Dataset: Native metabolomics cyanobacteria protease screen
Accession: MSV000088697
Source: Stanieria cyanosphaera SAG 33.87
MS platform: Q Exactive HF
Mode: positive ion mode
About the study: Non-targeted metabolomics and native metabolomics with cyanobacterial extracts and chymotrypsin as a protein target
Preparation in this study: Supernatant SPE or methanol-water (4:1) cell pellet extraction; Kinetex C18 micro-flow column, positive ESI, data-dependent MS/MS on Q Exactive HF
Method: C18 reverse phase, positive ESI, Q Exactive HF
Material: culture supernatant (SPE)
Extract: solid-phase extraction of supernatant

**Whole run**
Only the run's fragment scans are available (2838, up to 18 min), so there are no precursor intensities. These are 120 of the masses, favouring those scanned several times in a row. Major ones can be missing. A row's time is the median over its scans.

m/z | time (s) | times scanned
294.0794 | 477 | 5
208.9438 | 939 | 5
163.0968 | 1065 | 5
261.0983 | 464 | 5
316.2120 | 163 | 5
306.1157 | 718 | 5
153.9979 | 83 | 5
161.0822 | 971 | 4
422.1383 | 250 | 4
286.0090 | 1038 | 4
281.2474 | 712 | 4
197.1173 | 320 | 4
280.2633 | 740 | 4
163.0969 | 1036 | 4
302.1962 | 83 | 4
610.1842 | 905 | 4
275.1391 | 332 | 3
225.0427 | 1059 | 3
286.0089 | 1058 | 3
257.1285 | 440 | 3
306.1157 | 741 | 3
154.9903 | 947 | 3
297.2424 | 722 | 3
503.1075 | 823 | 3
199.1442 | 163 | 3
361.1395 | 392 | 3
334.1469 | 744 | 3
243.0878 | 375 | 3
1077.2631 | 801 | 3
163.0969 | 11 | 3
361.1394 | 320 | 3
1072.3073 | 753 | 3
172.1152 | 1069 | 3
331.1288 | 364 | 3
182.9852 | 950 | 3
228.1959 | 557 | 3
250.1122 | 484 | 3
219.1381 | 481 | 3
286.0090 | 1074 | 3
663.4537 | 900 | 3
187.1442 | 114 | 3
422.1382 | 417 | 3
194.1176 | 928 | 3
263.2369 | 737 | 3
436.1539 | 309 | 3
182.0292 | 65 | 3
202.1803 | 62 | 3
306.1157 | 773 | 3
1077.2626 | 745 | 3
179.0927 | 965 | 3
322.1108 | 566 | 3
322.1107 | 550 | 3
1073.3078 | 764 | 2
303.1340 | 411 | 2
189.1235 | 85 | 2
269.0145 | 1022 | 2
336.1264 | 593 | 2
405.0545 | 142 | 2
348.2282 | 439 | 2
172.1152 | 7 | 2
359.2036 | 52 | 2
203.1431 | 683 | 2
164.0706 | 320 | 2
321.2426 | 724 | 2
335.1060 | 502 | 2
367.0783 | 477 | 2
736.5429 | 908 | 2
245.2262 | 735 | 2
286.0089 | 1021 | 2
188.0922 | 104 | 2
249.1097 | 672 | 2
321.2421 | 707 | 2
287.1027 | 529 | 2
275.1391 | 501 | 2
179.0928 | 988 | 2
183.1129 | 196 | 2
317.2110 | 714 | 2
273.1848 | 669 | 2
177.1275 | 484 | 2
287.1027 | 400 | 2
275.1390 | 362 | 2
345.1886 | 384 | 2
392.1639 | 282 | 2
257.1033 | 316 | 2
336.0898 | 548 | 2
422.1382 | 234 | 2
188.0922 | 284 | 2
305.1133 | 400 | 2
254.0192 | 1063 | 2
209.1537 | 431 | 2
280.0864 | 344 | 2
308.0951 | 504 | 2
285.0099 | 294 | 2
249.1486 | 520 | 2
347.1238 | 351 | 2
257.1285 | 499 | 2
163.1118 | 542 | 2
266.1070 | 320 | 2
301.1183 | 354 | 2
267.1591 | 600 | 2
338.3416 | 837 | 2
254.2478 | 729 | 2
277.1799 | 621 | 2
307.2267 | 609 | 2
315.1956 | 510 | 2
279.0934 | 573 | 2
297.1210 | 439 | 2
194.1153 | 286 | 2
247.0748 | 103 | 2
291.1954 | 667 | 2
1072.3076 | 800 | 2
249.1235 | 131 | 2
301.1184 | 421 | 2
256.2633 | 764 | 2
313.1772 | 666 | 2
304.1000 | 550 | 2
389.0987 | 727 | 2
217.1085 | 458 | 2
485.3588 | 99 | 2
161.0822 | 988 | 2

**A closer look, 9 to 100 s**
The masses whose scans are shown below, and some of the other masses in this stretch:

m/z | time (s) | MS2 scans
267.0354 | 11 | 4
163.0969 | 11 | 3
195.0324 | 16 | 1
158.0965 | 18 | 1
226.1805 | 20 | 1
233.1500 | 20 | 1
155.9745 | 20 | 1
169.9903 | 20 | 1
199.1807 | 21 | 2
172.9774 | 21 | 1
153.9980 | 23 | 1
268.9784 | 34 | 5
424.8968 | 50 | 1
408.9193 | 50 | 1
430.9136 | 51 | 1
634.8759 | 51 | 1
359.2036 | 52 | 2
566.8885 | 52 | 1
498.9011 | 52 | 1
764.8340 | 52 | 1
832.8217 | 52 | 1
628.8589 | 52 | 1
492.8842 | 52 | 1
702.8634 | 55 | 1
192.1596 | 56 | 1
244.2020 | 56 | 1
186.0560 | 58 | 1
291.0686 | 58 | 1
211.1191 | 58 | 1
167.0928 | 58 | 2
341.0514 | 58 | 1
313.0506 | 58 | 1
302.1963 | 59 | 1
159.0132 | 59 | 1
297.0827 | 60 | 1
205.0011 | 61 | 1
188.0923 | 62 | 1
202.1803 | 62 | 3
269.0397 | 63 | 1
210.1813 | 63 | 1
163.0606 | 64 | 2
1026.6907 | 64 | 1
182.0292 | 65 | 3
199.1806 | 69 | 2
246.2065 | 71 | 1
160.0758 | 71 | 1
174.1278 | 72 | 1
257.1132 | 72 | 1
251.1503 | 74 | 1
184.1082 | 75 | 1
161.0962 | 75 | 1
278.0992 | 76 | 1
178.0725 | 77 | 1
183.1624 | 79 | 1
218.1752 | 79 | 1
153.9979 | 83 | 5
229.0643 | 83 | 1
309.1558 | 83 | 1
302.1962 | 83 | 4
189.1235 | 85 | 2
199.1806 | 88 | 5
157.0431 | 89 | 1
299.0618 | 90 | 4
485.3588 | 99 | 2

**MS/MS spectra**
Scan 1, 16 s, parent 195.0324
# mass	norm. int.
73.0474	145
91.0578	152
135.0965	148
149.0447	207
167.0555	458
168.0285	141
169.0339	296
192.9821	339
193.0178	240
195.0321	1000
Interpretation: Reads as siloxane background ion.

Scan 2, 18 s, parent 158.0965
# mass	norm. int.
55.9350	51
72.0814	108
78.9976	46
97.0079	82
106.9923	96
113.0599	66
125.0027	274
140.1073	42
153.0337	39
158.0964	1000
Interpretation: Ion formula probably C11H12N+. May be an in-source fragment.

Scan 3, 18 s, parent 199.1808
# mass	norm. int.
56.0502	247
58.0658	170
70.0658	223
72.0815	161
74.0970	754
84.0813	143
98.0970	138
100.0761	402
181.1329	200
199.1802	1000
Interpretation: Ion formula probably C11H23N2O+.
Peaks:
56.0502 C3H6N+
58.0658 C3H8N+
70.0658 C4H8N+
72.0815 C4H10N+
74.0970 C4H12N+
84.0813 C5H10N+
98.0970 C6H12N+
100.0761 C5H10NO+ loss of C6H13N
199.1802 C11H23N2O+ precursor

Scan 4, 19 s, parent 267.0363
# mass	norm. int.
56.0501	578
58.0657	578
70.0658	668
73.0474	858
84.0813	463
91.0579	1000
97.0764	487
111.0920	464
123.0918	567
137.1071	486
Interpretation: Fragments with one fitting formula: 111.0920 C6H11N2+, 97.0764 C5H9N2+, 84.0813 C5H10N+, 58.0657 C3H8N+, 56.0501 C3H6N+. Possible markers: 84.0813 (lysine or pipecolate immonium).

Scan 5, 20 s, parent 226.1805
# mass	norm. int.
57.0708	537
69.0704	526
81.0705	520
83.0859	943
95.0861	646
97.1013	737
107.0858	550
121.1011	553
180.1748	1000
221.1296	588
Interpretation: Ion formula C13H24NO2+; adduct and structure open.
Peaks:
57.0708 C4H9+
69.0704 C5H9+
81.0705 C6H9+
83.0859 C6H11+
95.0861 C7H11+
97.1013 C7H13+
107.0858 C8H11+
121.1011 C9H13+
180.1748 C12H22N+ loss of CH2O2

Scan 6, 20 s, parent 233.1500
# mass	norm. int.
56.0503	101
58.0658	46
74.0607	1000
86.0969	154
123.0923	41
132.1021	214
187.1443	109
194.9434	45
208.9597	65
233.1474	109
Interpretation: Likely formula C10H20N2O4 ([M+H]+, ion C10H21N2O4+). Likely class: Carboxylic acids and derivatives.
Peaks:
56.0503 C3H6N+
58.0658 C3H8N+
74.0607 C3H8NO+
86.0969 C5H12N+
123.0923 C7H11N2+
132.1021 C6H14NO2+
187.1443 C9H19N2O2+ loss of CH2O2
233.1474 C10H21N2O4+ precursor

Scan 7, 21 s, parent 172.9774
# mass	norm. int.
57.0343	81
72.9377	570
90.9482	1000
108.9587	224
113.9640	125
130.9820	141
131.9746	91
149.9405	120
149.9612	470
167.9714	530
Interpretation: Reads as inorganic or metal-containing ion.

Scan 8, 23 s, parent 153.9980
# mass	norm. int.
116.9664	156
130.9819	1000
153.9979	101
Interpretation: Reads as inorganic or metal-containing ion.

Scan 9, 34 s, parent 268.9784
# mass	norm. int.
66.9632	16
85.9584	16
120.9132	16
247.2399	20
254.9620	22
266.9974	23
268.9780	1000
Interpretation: Reads as inorganic or metal-containing ion.

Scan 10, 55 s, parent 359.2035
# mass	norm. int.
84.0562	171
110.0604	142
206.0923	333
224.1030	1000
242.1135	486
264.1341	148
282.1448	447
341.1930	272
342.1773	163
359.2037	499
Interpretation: Likely formula C14H26N6O5 ([M+H]+, ion C14H27N6O5+).
Peaks:
84.0562 C3H6N3+
110.0604 C6H8NO+
224.1030 C10H14N3O3+
242.1135 C10H16N3O4+
264.1341 C13H18N3O3+
282.1448 C13H20N3O4+ loss of CH7N3O
341.1930 C14H25N6O4+ loss of H2O
342.1773 C14H24N5O5+ loss of NH3
359.2037 C14H27N6O5+ precursor

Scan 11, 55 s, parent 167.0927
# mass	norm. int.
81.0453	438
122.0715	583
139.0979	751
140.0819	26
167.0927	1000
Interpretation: [M+H]+ of C7H10N4O; best candidate, uncertain: 4-amino-5-formamidomethyl-2-methylpyrimidine, Cc1ncc(CNC=O)c(N)n1.
Peaks:
81.0453 C4H5N2+ loss of C3H6N2O
122.0715 C6H8N3+ loss of CH3NO
139.0979 C6H11N4+ loss of CO
167.0927 C7H11N4O+ precursor
Candidates for C7H10N4O [M+H]+, with the chance of each:
4-amino-5-formamidomethyl-2-methylpyrimidine, Cc1ncc(CNC=O)c(N)n1 (0.65)
not listed (0.35)

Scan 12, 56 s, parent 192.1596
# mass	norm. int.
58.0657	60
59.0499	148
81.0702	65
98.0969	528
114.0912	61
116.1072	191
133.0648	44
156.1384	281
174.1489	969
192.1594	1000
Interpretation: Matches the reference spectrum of Triisopropanolamine. Formula C9H21NO3, ion [M+H]+, structure CC(O)CN(CC(C)O)CC(C)O.
Peaks:
59.0499 C3H7O+
81.0702 C6H9+
98.0969 C6H12N+
114.0912 C6H12NO+
116.1072 C6H14NO+ loss of C3H8O2
156.1384 C9H18NO+ loss of 2 H2O
174.1489 C9H20NO2+ loss of H2O
192.1594 C9H22NO3+ precursor

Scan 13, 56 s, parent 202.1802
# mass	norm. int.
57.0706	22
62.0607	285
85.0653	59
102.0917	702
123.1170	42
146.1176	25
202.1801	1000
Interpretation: [M+H]+, C11H23NO2, CC1(C)CC(O)CC(C)(C)N1CCO, 4-Hydroxy-1-(2-hydroxyethyl)-2,2,6,6-tetramethylpiperidine [level 2].
Peaks:
62.0607 C2H8NO+
85.0653 C5H9O+
102.0917 C5H12NO+
123.1170 C9H15+
146.1176 C7H16NO2+ loss of C4H8
202.1801 C11H24NO2+ precursor

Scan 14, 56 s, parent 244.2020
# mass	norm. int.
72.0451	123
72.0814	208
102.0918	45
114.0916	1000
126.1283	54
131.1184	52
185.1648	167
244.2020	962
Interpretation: Ion formula C12H26N3O2+; adduct and structure open.
Peaks:
72.0451 C3H6NO+
72.0814 C4H10N+
102.0918 C5H12NO+
114.0916 C6H12NO+
126.1283 C8H16N+
131.1184 C6H15N2O+
185.1648 C10H21N2O+ loss of C2H5NO
244.2020 C12H26N3O2+ precursor

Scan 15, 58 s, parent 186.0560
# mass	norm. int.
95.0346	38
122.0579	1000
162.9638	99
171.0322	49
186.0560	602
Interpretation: Likely formula C6H13NO2S ([M+Na]+, ion C6H13NNaO2S+).
Peaks:
122.0579 C5H9NNaO+ loss of CH4OS
186.0560 C6H13NNaO2S+ precursor

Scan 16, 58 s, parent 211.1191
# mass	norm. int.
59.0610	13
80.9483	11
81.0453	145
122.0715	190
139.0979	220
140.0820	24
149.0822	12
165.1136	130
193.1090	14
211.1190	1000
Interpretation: Likely formula C9H14N4O2 ([M+H]+, ion C9H15N4O2+).
Peaks:
59.0610 C2H7N2+
81.0453 C4H5N2+
122.0715 C6H8N3+ loss of C3H7NO2
139.0979 C6H11N4+ loss of C3H4O2
140.0820 C6H10N3O+ loss of C3H5NO
149.0822 C7H9N4+ loss of C2H6O2
165.1136 C8H13N4+ loss of CH2O2
193.1090 C9H13N4O+ loss of H2O
211.1190 C9H15N4O2+ precursor
Candidates for C9H14N4O2 [M+H]+, with the chance of each:
Cc1ncc(CNC(=O)C(C)O)c(N)n1 (in silico) (0.19)
not listed (0.81)

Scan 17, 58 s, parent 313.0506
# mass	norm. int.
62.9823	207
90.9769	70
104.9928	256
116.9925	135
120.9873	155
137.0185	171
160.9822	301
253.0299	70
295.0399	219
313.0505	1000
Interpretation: Precursor loses H2O to 295.0399, C2H4O2 to 253.0299, C6H8O6 to 137.0185.

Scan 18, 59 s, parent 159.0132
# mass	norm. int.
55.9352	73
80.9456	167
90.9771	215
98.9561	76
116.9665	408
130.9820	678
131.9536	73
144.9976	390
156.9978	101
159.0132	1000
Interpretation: Reads as inorganic or metal-containing ion.

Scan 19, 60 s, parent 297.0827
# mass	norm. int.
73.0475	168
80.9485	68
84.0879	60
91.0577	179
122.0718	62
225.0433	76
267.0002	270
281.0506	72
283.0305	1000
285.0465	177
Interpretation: Likely iron adduct ion: FeC10H25O4S+.

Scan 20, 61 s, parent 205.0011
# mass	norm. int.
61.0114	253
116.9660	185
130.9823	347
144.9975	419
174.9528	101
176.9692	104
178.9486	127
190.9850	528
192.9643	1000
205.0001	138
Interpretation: Reads as inorganic or metal-containing ion. This scan alone may not settle the call.

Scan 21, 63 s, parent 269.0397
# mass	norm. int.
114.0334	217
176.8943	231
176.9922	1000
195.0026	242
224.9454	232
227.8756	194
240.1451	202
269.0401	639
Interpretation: Ion formula probably C6H15NaO8P+.
Peaks:
176.9922 C3H7NaO5P+ loss of C3H8O3
195.0026 C3H9NaO6P+ loss of C3H6O2
269.0401 C6H15NaO8P+ precursor
Candidates for C6H15O8P [M+Na]+, with the chance of each:
glycero-3-phospho-(1'-glycerol), O=P(O)(OCC(O)CO)OCC(O)CO (0.20)
O=P(O)(OCC(O)CO)OC(CO)CO (0.03)
not listed (0.77)

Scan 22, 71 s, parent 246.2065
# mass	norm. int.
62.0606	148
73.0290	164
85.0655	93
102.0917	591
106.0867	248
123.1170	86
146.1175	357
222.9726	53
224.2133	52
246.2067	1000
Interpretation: Likely formula C13H27NO3 ([M+H]+, ion C13H28NO3+).
Peaks:
62.0606 C2H8NO+
73.0290 C3H5O2+
85.0655 C5H9O+
102.0917 C5H12NO+
106.0867 C4H12NO2+
123.1170 C9H15+
146.1175 C7H16NO2+
246.2067 C13H28NO3+ precursor
Candidates for C13H27NO3 [M+H]+, with the chance of each:
CC1(C)CC(O)CC(C)(C)N1CCOCCO (in silico) (0.18)
CC1(C)CC(OCCO)CC(C)(C)N1CCO (0.05)
CC(C)(O)CON1C(C)(C)CC(O)CC1(C)C (0.03)
not listed (0.74)

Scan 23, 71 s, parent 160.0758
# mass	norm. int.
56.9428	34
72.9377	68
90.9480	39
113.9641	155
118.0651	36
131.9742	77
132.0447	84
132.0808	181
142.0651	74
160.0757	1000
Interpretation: Ion formula C10H10NO+; adduct and structure open.

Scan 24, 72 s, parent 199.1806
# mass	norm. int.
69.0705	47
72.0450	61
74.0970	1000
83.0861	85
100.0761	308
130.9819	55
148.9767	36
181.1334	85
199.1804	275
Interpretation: Likely formula C11H22N2O ([M+H]+, ion C11H23N2O+). Likely class: Organic carbonic acids and derivatives.
Peaks:
69.0705 C5H9+
72.0450 C3H6NO+
74.0970 C4H12N+
83.0861 C6H11+
100.0761 C5H10NO+ loss of C6H13N
199.1804 C11H23N2O+ precursor
Candidates for C11H22N2O [M+H]+, with the chance of each:
3-cyclohexyl-1,1-diethylurea, CCN(CC)C(=O)NC1CCCCC1 (0.20)
not listed (0.80)

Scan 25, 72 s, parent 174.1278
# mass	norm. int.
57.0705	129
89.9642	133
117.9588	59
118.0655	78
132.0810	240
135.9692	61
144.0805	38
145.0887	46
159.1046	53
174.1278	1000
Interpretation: [M+H]+ of C12H15N; best candidate, uncertain: 2,2,4-Trimethyl-1,2-dihydroquinoline, CC1=CC(C)(C)Nc2ccccc21.
Peaks:
57.0705 C4H9+
118.0655 C8H8N+ loss of C4H8
132.0810 C9H10N+ loss of C3H6
144.0805 C10H10N+ loss of C2H6
145.0887 C10H11N+•
159.1046 C11H13N+•
174.1278 C12H16N+ precursor
Candidates for C12H15N [M+H]+, with the chance of each:
2,2,4-Trimethyl-1,2-dihydroquinoline, CC1=CC(C)(C)Nc2ccccc21 (0.64)
3-tert-butyl-1H-indole, CC(C)(C)c1c[nH]c2ccccc12 (0.06)
2-tert-butyl-3H-indole, CC(C)(C)C1=Nc2ccccc2C1 (0.04)
not listed (0.26)

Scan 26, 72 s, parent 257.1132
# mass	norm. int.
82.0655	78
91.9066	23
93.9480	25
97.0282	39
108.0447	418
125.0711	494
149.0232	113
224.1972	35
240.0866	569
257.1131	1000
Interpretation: [M+H]+ of C11H16N2O5; best candidate, uncertain: 1-(beta-Ribofuranosyl)-1,4-dihydronicotinamide, NC(=O)C1=CN(C2OC(CO)C(O)C2O)C=CC1.
Peaks:
82.0655 C5H8N+
97.0282 C5H5O2+
108.0447 C6H6NO+
125.0711 C6H9N2O+
149.0232 C8H5O3+
240.0866 C11H14NO5+ loss of NH3
257.1131 C11H17N2O5+ precursor
Candidates for C11H16N2O5 [M+H]+, with the chance of each:
1-(beta-Ribofuranosyl)-1,4-dihydronicotinamide, NC(=O)C1=CN(C2OC(CO)C(O)C2O)C=CC1 (0.59)
NC(=O)C1=CN(C2(O)COC(CO)C2O)C=CC1 (0.03)
not listed (0.38)

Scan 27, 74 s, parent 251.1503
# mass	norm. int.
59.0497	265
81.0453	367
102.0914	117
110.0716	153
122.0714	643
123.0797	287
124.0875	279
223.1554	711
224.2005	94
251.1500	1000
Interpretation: Likely formula C12H18N4O2 ([M+H]+, ion C12H19N4O2+).
Peaks:
59.0497 C3H7O+
81.0453 C4H5N2+
102.0914 C5H12NO+
110.0716 C5H8N3+
122.0714 C6H8N3+
123.0797 C6H9N3+•
124.0875 C6H10N3+
223.1554 C11H19N4O+ loss of CO
251.1500 C12H19N4O2+ precursor
Candidates for C12H18N4O2 [M+H]+, with the chance of each:
CC(=CCCO)N(C=O)Cc1cnc(C)nc1N (0.19)
CCC(=O)C(C)N(C=O)Cc1cnc(C)nc1N (in silico) (0.09)
not listed (0.72)

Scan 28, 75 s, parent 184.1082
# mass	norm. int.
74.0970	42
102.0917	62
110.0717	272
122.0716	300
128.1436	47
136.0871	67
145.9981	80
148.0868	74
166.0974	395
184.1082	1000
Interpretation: Likely formula C8H13N3O2 ([M+H]+, ion C8H14N3O2+).
Peaks:
74.0970 C4H12N+
102.0917 C5H12NO+ loss of C3H2N2O
110.0717 C5H8N3+ loss of C3H6O2
122.0716 C6H8N3+ loss of C2H6O2
136.0871 C7H10N3+ loss of CH4O2
148.0868 C8H10N3+ loss of 2 H2O
166.0974 C8H12N3O+ loss of H2O
184.1082 C8H14N3O2+ precursor
Candidates for C8H13N3O2 [M+H]+, with the chance of each:
3-[(4-methylpyrimidin-2-yl)amino]propane-1,2-diol, Cc1ccnc(NCC(O)CO)n1 (0.09)
3-[(5-methylpyrimidin-2-yl)amino]propane-1,2-diol, Cc1cnc(NCC(O)CO)nc1 (0.05)
2-[(5-methylpyrimidin-2-yl)amino]propane-1,3-diol, Cc1cnc(NC(CO)CO)nc1 (0.05)
3-(pyrazin-2-ylmethylamino)propane-1,2-diol, OCC(O)CNCc1cnccn1 (0.03)
not listed (0.78)

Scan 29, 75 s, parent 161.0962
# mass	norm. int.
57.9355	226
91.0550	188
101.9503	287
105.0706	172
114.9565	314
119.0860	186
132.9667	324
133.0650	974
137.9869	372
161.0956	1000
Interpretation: Ion formula probably C11H13O+. This scan alone may not settle the call.

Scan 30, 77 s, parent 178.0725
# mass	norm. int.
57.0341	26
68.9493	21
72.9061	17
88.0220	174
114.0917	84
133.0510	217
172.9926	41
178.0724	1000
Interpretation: Ion formula C7H8N5O+; adduct and structure open. This scan alone may not settle the call.

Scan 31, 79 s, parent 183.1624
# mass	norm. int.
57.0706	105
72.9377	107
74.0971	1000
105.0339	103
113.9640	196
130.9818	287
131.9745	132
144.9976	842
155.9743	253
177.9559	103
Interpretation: Fragments with one fitting formula: 74.0971 C4H12N+.

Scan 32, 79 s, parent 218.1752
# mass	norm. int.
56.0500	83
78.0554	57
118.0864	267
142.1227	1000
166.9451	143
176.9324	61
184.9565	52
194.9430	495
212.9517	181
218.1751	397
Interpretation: Ion formula probably C11H24NO3+. This spectrum alone may not be enough to confirm it.
Peaks:
56.0500 C3H6N+
78.0554 C2H8NO2+
118.0864 C5H12NO2+
142.1227 C8H16NO+ loss of C3H8O2
218.1751 C11H24NO3+ precursor

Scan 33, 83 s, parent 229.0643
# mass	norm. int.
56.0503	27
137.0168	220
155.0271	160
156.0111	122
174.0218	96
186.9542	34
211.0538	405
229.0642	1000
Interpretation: Ion formula C9H13N2O3S+; adduct and structure open.
Peaks:
56.0503 C3H6N+
137.0168 C6H5N2S+ loss of C3H8O3
155.0271 C6H7N2OS+ loss of C3H6O2
156.0111 C6H6NO2S+ loss of C3H7NO
174.0218 C6H8NO3S+ loss of C3H5N
211.0538 C9H11N2O2S+ loss of H2O
229.0642 C9H13N2O3S+ precursor

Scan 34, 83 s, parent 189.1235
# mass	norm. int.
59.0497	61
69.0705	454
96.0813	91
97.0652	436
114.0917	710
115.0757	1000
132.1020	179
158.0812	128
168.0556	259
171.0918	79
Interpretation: Likely formula C8H16N2O3 ([M+H]+, ion C8H17N2O3+).
Peaks:
59.0497 C3H7O+
69.0705 C5H9+
96.0813 C6H10N+ loss of C2H7NO3
97.0652 C6H9O+ loss of C2H8N2O2
114.0917 C6H12NO+ loss of C2H5NO2
115.0757 C6H11O2+ loss of C2H6N2O
132.1020 C6H14NO2+ loss of C2H3NO
158.0812 C7H12NO3+ loss of CH5N

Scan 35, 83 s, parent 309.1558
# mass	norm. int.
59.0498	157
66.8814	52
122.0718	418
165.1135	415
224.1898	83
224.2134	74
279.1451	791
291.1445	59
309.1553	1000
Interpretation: Ion formula probably C14H21N4O4+.
Peaks:
59.0498 C3H7O+
122.0718 C6H8N3+
279.1451 C13H19N4O3+ loss of CH2O
309.1553 C14H21N4O4+ precursor

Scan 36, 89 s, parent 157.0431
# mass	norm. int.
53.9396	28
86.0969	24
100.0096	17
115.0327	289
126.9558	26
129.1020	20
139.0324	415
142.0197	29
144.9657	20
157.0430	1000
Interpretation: Likely formula C6H8N2OS ([M+H]+, ion C6H9N2OS+).
Peaks:
115.0327 C4H7N2S+ loss of C2H2O
139.0324 C6H7N2S+ loss of H2O
157.0430 C6H9N2OS+ precursor
Candidates for C6H8N2OS [M+H]+, with the chance of each:
N1-(4-methyl-1,3-thiazol-2-yl)acetamide, CC(=O)Nc1nc(C)cs1 (0.24)
N-(5-methyl-1,3-thiazol-4-yl)acetamide, CC(=O)Nc1ncsc1C (0.03)
not listed (0.73)

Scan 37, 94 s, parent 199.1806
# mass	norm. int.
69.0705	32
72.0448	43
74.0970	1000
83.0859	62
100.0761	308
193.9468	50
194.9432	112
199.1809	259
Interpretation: Likely formula C11H22N2O ([M+H]+, ion C11H23N2O+). Likely class: Organic carbonic acids and derivatives.
Peaks:
72.0448 C3H6NO+
74.0970 C4H12N+
83.0859 C6H11+
100.0761 C5H10NO+ loss of C6H13N
199.1809 C11H23N2O+ precursor
Candidates for C11H22N2O [M+H]+, with the chance of each:
3-cyclohexyl-1,1-diethylurea, CCN(CC)C(=O)NC1CCCCC1 (0.20)
not listed (0.80)

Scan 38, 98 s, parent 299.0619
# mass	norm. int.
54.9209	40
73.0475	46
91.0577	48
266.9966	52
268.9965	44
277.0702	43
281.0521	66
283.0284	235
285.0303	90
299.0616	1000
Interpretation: Reads as metal adduct ion.

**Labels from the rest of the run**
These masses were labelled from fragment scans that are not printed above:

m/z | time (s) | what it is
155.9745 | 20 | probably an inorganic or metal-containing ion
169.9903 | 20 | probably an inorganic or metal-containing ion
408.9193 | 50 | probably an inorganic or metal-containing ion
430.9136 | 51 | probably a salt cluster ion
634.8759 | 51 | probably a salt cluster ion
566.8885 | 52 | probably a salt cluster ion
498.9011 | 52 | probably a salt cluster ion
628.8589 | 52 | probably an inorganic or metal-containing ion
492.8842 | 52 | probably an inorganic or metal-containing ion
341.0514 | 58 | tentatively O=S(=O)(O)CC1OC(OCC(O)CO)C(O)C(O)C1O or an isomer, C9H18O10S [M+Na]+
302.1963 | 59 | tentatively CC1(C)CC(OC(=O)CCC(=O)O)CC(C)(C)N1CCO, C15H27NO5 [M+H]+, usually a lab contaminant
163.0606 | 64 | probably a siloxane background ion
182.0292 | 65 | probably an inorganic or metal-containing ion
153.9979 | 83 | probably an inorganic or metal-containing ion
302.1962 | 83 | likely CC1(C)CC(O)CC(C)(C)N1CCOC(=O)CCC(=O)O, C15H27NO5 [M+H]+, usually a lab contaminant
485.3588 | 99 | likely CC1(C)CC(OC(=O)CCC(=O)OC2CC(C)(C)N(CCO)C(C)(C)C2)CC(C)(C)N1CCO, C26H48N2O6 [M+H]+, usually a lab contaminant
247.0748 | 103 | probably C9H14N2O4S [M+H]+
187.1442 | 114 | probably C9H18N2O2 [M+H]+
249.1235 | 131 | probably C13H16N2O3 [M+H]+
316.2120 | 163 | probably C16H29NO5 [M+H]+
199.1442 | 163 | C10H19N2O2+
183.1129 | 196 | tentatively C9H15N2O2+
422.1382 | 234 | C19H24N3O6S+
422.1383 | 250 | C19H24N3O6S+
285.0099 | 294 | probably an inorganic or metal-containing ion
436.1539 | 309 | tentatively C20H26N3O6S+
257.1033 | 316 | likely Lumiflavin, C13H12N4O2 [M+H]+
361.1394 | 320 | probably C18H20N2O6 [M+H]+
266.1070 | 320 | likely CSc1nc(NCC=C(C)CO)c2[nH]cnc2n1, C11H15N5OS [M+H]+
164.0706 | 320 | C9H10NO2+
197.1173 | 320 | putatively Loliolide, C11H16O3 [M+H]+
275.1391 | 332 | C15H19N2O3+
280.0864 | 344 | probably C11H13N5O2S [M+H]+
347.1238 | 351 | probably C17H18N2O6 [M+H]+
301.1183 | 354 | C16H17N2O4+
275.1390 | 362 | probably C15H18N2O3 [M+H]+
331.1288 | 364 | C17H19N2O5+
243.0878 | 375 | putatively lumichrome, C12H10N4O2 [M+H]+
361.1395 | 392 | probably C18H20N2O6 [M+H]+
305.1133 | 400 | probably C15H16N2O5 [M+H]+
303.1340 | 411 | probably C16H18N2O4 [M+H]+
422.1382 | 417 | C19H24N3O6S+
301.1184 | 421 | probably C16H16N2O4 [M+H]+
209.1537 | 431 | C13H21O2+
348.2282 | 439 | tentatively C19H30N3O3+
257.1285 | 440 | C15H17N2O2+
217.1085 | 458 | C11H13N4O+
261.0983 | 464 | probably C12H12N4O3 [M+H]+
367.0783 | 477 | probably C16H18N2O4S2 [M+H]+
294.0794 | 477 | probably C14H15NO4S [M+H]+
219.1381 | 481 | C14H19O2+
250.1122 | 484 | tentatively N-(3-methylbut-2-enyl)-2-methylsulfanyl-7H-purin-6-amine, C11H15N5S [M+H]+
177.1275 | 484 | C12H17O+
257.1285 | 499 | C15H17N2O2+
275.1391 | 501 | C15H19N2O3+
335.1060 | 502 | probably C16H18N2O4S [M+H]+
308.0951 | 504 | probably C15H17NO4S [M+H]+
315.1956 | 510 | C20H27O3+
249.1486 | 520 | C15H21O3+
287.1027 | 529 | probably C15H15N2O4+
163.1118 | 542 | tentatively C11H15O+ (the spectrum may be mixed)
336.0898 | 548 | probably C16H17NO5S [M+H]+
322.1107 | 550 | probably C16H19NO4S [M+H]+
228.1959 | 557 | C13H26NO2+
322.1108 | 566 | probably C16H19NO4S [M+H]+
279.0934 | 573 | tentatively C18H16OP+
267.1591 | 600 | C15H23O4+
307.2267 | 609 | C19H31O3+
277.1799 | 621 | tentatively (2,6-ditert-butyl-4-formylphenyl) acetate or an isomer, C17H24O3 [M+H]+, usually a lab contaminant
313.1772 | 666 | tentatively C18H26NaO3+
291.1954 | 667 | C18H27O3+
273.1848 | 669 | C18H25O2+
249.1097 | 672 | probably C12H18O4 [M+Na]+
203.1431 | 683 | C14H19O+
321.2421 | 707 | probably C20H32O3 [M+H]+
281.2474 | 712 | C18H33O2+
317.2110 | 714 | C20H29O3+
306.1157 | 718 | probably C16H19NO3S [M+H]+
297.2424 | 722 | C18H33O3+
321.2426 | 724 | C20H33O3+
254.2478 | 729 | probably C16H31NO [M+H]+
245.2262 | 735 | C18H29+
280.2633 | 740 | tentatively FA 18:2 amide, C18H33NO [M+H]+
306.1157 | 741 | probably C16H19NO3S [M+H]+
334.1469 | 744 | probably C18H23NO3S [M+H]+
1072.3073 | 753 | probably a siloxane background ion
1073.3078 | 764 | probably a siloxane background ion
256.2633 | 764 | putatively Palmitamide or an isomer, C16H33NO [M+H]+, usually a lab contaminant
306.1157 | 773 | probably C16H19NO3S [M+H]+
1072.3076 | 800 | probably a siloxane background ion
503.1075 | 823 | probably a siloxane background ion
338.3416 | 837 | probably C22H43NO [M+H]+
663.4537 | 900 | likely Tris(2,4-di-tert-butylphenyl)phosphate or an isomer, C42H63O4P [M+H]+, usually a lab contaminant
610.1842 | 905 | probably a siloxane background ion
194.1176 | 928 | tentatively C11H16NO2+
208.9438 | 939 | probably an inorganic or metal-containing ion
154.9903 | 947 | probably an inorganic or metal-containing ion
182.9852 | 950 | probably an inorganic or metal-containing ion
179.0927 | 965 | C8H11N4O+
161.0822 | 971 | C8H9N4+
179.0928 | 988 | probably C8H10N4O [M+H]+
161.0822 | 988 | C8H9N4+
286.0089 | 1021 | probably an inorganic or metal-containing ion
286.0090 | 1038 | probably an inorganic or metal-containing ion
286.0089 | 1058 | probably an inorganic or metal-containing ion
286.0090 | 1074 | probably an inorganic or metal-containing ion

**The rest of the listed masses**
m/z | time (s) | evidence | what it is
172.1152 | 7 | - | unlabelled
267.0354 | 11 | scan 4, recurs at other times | unlabelled (perhaps background, or a peak's tail)
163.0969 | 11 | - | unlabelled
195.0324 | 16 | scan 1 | probably a siloxane background ion
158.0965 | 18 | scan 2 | tentatively C11H12N+
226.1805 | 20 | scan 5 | C13H24NO2+
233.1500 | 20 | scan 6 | probably C10H20N2O4 [M+H]+
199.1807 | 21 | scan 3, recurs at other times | tentatively C11H23N2O+ (perhaps background, or a peak's tail)
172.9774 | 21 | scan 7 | probably an inorganic or metal-containing ion
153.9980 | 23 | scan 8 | probably an inorganic or metal-containing ion
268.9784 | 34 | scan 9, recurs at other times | probably an inorganic or metal-containing ion (perhaps background, or a peak's tail)
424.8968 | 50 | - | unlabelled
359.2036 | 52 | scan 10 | probably C14H26N6O5 [M+H]+
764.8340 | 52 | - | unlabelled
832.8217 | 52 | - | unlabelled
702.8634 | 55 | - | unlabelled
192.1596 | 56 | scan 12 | putatively Triisopropanolamine, C9H21NO3 [M+H]+, usually a lab contaminant
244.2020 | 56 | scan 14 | C12H26N3O2+
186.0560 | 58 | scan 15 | probably C6H13NO2S [M+Na]+
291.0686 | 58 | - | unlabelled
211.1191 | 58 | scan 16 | probably C9H14N4O2 [M+H]+
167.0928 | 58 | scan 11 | tentatively 4-amino-5-formamidomethyl-2-methylpyrimidine, C7H10N4O [M+H]+
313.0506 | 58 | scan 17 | unlabelled
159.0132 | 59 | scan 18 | probably an inorganic or metal-containing ion
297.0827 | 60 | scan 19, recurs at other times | probably an iron adduct ion (perhaps background, or a peak's tail)
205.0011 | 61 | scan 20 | probably an inorganic or metal-containing ion
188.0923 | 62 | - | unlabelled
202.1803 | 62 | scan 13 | putatively 4-Hydroxy-1-(2-hydroxyethyl)-2,2,6,6-tetramethylpiperidine, C11H23NO2 [M+H]+, usually a lab contaminant
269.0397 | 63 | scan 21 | tentatively C6H15NaO8P+
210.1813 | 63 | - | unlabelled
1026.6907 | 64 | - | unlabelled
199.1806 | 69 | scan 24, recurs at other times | probably C11H22N2O [M+H]+ (perhaps background, or a peak's tail)
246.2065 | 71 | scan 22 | probably C13H27NO3 [M+H]+
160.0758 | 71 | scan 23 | probably C10H10NO+
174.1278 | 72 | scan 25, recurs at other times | tentatively 2,2,4-Trimethyl-1,2-dihydroquinoline, C12H15N [M+H]+, usually a lab contaminant (perhaps background, or a peak's tail)
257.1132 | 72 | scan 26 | tentatively 1-(beta-Ribofuranosyl)-1,4-dihydronicotinamide, C11H16N2O5 [M+H]+
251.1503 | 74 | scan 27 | probably C12H18N4O2 [M+H]+
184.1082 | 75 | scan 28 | probably C8H13N3O2 [M+H]+
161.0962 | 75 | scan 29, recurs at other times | tentatively C11H13O+ (perhaps background, or a peak's tail)
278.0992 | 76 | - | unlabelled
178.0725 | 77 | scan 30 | probably C7H8N5O+
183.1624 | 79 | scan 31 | unlabelled
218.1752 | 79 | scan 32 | tentatively C11H24NO3+
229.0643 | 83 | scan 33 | C9H13N2O3S+
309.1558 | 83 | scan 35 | tentatively C14H21N4O4+
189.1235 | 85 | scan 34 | probably C8H16N2O3 [M+H]+
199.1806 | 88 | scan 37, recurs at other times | probably C11H22N2O [M+H]+ (perhaps background, or a peak's tail)
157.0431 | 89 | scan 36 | probably C6H8N2OS [M+H]+
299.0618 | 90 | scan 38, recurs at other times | probably a metal adduct ion (perhaps background, or a peak's tail)
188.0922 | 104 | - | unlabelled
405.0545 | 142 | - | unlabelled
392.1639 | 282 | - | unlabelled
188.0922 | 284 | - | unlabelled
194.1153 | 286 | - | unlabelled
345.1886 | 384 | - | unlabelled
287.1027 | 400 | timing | probably [M+H-H2O]+ of the molecule that gives 305.1133 (C15H16N2O5)
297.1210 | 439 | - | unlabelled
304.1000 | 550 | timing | probably [M+H-H2O]+ of the molecule that gives 322.1107 (C16H19NO4S)
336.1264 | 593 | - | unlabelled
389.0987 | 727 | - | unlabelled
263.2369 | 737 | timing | probably [M+H-NH3]+ of the molecule that gives 280.2633 (tentatively FA 18:2 amide)
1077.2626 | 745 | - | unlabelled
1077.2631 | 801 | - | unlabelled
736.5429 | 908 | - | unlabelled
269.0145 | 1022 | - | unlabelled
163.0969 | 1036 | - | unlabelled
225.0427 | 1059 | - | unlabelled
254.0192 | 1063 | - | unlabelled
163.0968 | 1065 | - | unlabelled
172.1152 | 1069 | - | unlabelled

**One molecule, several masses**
- At 400 s, 2 masses probably come from one molecule, C15H16N2O5: 305.1133 [M+H]+ and 287.1027 [M+H-H2O]+.
- At 550 s, 2 masses probably come from one molecule, C16H19NO4S: 322.1107 [M+H]+ and 304.1000 [M+H-H2O]+.
- At 740 s, 2 masses probably come from one molecule, tentatively FA 18:2 amide (C18H33NO): 280.2633 [M+H]+ and 263.2369 [M+H-NH3]+.